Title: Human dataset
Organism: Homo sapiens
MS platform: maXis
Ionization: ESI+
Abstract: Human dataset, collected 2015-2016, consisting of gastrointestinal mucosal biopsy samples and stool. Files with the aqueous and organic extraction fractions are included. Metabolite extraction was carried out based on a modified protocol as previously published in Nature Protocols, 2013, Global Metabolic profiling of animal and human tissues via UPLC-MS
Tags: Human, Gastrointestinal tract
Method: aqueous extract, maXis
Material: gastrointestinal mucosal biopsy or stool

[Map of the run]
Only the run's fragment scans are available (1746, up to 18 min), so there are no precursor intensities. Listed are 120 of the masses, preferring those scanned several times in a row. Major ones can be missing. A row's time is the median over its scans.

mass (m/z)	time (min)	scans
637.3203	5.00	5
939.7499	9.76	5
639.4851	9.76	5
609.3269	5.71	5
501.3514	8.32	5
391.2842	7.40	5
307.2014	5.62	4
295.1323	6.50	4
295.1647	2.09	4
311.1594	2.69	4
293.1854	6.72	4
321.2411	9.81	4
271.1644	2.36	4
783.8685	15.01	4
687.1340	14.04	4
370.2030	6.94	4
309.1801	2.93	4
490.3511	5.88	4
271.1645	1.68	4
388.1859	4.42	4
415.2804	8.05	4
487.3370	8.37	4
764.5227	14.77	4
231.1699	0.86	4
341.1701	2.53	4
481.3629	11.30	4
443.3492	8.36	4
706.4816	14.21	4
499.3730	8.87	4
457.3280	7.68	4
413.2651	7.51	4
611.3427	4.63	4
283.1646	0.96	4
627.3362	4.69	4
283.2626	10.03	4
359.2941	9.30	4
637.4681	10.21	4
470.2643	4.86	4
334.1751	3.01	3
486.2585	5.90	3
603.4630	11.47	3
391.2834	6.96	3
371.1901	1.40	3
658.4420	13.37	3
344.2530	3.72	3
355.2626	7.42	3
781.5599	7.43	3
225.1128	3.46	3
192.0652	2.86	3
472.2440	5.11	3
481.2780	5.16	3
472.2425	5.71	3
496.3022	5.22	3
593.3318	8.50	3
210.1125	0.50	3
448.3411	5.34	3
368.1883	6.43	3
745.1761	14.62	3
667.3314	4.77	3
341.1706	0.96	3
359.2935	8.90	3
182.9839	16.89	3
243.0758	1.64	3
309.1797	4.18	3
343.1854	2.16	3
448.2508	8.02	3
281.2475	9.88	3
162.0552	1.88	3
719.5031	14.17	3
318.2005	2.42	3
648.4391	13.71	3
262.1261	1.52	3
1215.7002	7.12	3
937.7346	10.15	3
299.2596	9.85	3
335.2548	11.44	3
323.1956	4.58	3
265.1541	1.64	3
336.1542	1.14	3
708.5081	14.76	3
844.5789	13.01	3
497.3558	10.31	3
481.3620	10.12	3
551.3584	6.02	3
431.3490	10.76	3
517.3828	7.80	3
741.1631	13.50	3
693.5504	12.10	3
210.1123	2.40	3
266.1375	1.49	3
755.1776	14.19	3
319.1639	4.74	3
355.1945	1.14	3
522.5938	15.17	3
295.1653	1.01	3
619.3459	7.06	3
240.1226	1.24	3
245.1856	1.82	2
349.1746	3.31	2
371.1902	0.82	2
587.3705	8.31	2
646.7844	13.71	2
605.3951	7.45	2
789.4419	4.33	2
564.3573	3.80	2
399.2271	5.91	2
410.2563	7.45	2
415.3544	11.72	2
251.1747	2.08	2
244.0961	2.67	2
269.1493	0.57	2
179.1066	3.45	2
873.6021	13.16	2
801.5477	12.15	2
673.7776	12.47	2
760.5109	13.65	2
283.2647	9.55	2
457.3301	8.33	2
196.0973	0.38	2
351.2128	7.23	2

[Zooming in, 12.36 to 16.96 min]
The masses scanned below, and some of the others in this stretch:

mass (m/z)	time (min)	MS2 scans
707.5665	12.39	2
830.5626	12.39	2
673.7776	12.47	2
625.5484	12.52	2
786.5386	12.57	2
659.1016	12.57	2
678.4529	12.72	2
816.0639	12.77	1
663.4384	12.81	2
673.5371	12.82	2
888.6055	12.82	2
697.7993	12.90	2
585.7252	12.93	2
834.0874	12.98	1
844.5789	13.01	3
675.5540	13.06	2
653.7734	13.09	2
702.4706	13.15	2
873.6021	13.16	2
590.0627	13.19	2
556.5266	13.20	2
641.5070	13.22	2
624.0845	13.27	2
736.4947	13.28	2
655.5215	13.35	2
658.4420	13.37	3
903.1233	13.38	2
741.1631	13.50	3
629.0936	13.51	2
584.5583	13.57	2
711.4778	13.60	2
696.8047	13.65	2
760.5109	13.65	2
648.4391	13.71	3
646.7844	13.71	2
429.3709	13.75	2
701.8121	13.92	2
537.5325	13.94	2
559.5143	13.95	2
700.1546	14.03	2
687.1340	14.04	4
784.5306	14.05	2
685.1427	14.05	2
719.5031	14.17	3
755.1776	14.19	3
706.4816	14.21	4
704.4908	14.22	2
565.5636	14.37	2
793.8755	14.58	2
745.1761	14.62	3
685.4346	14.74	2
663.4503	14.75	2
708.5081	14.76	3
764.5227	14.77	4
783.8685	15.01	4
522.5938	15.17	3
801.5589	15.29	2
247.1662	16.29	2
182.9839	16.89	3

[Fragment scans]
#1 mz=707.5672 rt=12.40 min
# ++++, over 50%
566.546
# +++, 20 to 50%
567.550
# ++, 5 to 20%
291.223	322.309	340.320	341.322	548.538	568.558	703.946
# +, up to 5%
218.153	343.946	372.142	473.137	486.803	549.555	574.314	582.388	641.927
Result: Tentative composition C38H80N2O7P+.

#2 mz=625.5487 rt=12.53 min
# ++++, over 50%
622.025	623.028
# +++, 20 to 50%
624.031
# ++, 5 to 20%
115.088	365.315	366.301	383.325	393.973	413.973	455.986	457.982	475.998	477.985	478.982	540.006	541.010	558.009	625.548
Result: Composition C37H73N2O5+; not identified further. Some main peaks are unassigned, so the spectrum may be mixed.

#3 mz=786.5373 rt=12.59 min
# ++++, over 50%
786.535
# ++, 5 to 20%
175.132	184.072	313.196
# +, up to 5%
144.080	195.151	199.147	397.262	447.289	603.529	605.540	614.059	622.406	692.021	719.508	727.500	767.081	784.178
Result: Low-mass fragments fit 144.080 C10H10N+. No confident formula. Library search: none.

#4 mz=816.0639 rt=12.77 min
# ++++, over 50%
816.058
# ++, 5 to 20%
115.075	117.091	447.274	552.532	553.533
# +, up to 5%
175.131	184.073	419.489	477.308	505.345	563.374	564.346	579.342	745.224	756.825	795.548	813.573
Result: Low-mass fragments fit 117.091 C6H13O2+, 115.075 C6H11O2+. No confident formula. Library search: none.

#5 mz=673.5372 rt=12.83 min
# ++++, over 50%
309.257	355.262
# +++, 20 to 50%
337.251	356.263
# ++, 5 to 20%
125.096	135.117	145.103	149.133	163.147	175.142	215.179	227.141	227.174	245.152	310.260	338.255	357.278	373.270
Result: Tentative composition C42H73O6+. This ion alone may not settle the call. Confidence 0.51.
Annotated peaks:
- 125.096: C8H13O+
- 135.117: C10H15+
- 163.147: C12H19+
- 215.179: C16H23+
- 309.257: C23H33+
- 337.251: C24H33O+
- 355.262: C24H35O2+
- 357.278: C24H37O2+

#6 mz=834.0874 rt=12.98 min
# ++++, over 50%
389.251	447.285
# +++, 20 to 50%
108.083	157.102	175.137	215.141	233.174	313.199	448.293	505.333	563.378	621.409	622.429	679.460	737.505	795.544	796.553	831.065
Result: No confident formula. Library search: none.

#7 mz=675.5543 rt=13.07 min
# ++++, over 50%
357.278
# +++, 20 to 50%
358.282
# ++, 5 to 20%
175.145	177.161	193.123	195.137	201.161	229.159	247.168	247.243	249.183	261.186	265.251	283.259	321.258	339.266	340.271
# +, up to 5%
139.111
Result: Ion C42H75O6+, likely [M+H]+ of C42H74O6; structure open. Confidence 0.86.
Ranked candidates for C42H74O6 [M+H]+:
- 8% CCCCCCC(O)CCCCCCCCCCC(=O)OC1CCC2(C)C(CCC3C2CC(O)C2(C)C(C(C)CCC(=O)O)CCC32)C1 (in silico)
- 6% CCCCCCC(O)CCCCCCCCCCC(=O)OC1CCC2(C)C(C1)CC(O)C1C2CCC2(C)C(C(C)CCC(=O)O)CCC12 (in silico)
- 86% other
Annotated peaks:
- 139.111: C9H15O+
- 193.123: C12H17O2+
- 195.137: C12H19O2+
- 229.159: C16H21O+
- 261.186: C17H25O2+
- 321.258: C24H33+
- 357.278: C24H37O2+

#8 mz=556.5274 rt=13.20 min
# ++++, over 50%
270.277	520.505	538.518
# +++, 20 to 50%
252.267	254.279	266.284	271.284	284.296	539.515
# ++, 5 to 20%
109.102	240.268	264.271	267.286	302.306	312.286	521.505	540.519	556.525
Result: Composition C34H70NO4+; not identified further. This scan alone may not settle the call.

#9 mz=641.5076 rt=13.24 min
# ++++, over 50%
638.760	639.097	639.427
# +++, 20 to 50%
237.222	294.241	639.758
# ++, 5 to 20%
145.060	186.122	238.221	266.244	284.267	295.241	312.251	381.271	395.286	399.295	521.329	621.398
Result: Composition C36H69N2O7+; not identified further. This scan alone may not settle the call. Some main peaks are unassigned, so the spectrum may be mixed.

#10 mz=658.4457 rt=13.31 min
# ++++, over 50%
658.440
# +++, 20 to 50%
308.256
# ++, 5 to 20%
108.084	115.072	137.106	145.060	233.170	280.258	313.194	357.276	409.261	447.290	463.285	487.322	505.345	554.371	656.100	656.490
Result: Low-mass fragments fit 145.060 C5H9N2O3+. No confident formula. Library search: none.

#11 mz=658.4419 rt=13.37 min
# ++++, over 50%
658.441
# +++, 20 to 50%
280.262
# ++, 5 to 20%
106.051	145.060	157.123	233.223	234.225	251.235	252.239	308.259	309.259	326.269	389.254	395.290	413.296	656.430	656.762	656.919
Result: Low-mass fragments fit 145.060 C5H9N2O3+. No confident formula. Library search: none.

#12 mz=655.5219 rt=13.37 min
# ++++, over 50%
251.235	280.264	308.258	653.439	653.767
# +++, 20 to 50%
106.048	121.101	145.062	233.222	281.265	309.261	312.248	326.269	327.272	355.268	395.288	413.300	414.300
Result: Composition C37H71N2O7+; not identified further. This scan alone may not settle the call.

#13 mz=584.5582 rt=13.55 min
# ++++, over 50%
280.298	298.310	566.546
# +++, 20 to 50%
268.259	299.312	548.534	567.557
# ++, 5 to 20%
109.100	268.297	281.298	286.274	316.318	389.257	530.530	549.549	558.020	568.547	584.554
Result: Tentative composition C36H74NO4+. This scan alone may not settle the call.

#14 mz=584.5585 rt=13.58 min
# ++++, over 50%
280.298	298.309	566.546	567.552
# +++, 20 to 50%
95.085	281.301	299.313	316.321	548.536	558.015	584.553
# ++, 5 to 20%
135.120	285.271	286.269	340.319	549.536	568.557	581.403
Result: Composition C36H74NO4+; not identified further. This scan alone may not settle the call.

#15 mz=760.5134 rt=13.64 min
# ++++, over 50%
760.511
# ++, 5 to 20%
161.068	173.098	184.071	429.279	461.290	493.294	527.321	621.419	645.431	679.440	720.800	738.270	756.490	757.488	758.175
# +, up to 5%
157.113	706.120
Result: Tentative composition C40H75NO10P+. This scan alone may not settle the call.

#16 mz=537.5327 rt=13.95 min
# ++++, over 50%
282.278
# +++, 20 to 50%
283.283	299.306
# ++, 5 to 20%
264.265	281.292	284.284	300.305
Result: Composition C34H69N2O2+; not identified further. This scan alone may not settle the call. Confidence 0.92.
Ranked candidates for C34H68N2O2 [M+H]+:
- 6% N-(1-amino-3-hydroxyoctadec-4-en-2-yl)hexadecanamide, CCCCCCCCCCCCCC=CC(O)C(CN)NC(=O)CCCCCCCCCCCCCCC
- 5% N-[2-(hexadecanoylamino)ethyl]hexadecanamide, CCCCCCCCCCCCCCCC(=O)NCCNC(=O)CCCCCCCCCCCCCCC
- 89% other
Annotated peaks:
- 282.278: C18H36NO+
- 299.306: C18H39N2O+

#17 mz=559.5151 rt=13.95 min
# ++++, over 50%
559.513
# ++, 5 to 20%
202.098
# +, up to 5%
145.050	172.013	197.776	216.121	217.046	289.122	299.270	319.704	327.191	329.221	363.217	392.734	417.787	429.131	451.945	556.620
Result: Composition C34H68N2NaO2+; not identified further. This ion alone may not settle the call.

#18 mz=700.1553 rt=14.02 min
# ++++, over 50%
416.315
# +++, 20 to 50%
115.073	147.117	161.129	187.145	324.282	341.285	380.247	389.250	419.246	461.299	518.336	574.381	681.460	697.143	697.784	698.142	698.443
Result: Low-mass fragments fit 161.129 C7H17N2O2+, 147.117 C11H15+. No confident formula. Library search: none.

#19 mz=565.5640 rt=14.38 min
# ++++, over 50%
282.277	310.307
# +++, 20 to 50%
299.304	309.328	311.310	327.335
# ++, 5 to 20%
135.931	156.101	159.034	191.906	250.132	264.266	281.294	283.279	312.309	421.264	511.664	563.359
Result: Ion C36H73N2O2+, likely [M+H]+ of C36H72N2O2; structure open.

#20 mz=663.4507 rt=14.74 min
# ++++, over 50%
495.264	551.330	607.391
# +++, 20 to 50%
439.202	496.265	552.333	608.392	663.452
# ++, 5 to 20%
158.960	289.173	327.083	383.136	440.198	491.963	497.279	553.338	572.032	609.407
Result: Tentatively Tris(2,4-di-tert-butylphenyl)phosphate, CC(C)(C)c1ccc(OP(=O)(Oc2ccc(C(C)(C)C)cc2C(C)(C)C)Oc2ccc(C(C)(C)C)cc2C(C)(C)C)c(C(C)(C)C)c1 (C42H63O4P, [M+H]+). Confidence 0.62. Likely class: Organic phosphoric acids and derivatives.
Ranked candidates for C42H63O4P [M+H]+:
- 62% Tris(2,4-di-tert-butylphenyl)phosphate, CC(C)(C)c1ccc(OP(=O)(Oc2ccc(C(C)(C)C)cc2C(C)(C)C)Oc2ccc(C(C)(C)C)cc2C(C)(C)C)c(C(C)(C)C)c1
- 38% other
Annotated peaks:
- 439.202: C26H32O4P+
- 495.264: C30H40O4P+
- 551.330: C34H48O4P+
- 607.391: C38H56O4P+ loss of C4H8
- 609.407: C38H58O4P+ loss of C4H6
- 663.452: C42H64O4P+ precursor

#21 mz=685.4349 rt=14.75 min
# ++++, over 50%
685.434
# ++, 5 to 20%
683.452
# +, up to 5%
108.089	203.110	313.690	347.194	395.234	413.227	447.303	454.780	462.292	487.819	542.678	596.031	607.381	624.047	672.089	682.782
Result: Comes out with scan 20, and the two masses fit one molecule, C42H63O4P, as [M+H]+ there and [M+Na]+ here. So this ion is probably C42H63NaO4P+.

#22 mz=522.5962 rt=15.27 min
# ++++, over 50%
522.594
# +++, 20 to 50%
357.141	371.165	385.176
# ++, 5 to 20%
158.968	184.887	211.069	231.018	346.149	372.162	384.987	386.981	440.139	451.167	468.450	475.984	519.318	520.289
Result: Tentative composition C36H76N+. Some main peaks are unassigned, so the spectrum may be mixed.

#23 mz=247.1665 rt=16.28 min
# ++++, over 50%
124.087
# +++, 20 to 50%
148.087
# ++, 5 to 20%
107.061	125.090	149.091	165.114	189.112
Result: Tentative composition C12H19N6+. This ion alone may not settle the call. Confidence 0.62.
Annotated peaks:
- 124.087: C6H10N3+
- 148.087: C8H10N3+ loss of C4H9N3
- 165.114: C8H13N4+ loss of C4H6N2

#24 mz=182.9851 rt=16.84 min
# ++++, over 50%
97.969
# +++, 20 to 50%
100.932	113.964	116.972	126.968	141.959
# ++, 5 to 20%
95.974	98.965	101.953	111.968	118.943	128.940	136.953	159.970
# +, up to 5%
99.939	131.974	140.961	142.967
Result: Likely inorganic or metal-containing ion. Confidence 0.80.

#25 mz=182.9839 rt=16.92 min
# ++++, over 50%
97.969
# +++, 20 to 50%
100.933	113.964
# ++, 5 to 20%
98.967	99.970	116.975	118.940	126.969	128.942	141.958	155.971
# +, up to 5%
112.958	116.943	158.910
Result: Likely inorganic or metal-containing ion. Confidence 0.80.

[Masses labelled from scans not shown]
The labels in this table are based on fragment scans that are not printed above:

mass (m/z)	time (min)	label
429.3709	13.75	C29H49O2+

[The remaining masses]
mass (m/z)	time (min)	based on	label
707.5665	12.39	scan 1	tentatively C38H80N2O7P+
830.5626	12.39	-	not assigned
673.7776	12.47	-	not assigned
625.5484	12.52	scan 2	probably C37H73N2O5+ (the spectrum may be mixed)
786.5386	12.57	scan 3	not assigned
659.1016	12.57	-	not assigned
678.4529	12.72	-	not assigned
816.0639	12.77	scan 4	not assigned
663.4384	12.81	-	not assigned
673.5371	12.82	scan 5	tentatively C42H73O6+
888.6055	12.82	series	probably a PEG-type polymer or detergent, one of a series 44.026 Da apart in neutral mass
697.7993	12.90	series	probably a PEG-type polymer or detergent, one of a series 44.026 Da apart in neutral mass
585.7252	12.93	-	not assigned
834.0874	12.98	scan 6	not assigned
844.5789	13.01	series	probably a PEG-type polymer or detergent, one of a series 44.026 Da apart in neutral mass
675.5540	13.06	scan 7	probably C42H74O6 [M+H]+
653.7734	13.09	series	probably a PEG-type polymer or detergent, one of a series 44.026 Da apart in neutral mass
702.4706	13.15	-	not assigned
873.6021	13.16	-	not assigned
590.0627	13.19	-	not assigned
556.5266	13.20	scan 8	probably C34H70NO4+
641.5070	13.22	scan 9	probably C36H69N2O7+ (the spectrum may be mixed)
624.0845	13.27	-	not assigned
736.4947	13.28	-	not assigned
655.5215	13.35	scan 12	probably C37H71N2O7+
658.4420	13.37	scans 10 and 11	not assigned
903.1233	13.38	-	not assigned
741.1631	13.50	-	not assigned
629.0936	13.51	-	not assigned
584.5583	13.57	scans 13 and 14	tentatively C36H74NO4+
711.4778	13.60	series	probably a PEG-type polymer or detergent, one of a series 44.026 Da apart in neutral mass
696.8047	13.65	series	probably a PEG-type polymer or detergent, one of a series 44.026 Da apart in neutral mass
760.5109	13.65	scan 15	tentatively C40H75NO10P+
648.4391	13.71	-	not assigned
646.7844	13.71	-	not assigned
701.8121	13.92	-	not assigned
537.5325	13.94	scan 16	probably C34H69N2O2+
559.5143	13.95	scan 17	probably C34H68N2NaO2+
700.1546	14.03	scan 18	not assigned
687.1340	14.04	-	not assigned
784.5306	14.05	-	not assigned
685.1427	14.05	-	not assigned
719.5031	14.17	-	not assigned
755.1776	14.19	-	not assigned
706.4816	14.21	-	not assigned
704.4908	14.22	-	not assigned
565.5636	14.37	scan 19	probably C36H72N2O2 [M+H]+
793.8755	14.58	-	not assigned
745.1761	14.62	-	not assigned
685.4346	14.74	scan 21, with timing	probably [M+Na]+ of the molecule that gives 663.4503 (tentatively Tris(2,4-di-tert-butylphenyl)phosphate), usually a lab contaminant
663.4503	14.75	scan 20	tentatively Tris(2,4-di-tert-butylphenyl)phosphate, C42H63O4P [M+H]+, usually a lab contaminant
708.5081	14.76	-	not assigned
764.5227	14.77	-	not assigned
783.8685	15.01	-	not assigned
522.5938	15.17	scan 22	tentatively C36H76N+ (the spectrum may be mixed)
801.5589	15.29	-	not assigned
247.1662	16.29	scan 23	tentatively C12H19N6+
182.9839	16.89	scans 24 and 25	probably an inorganic or metal-containing ion

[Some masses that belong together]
- At 14.75 min, 2 masses probably come from one molecule, tentatively Tris(2,4-di-tert-butylphenyl)phosphate (C42H63O4P), usually a lab contaminant: 663.4503 [M+H]+ and 685.4346 [M+Na]+.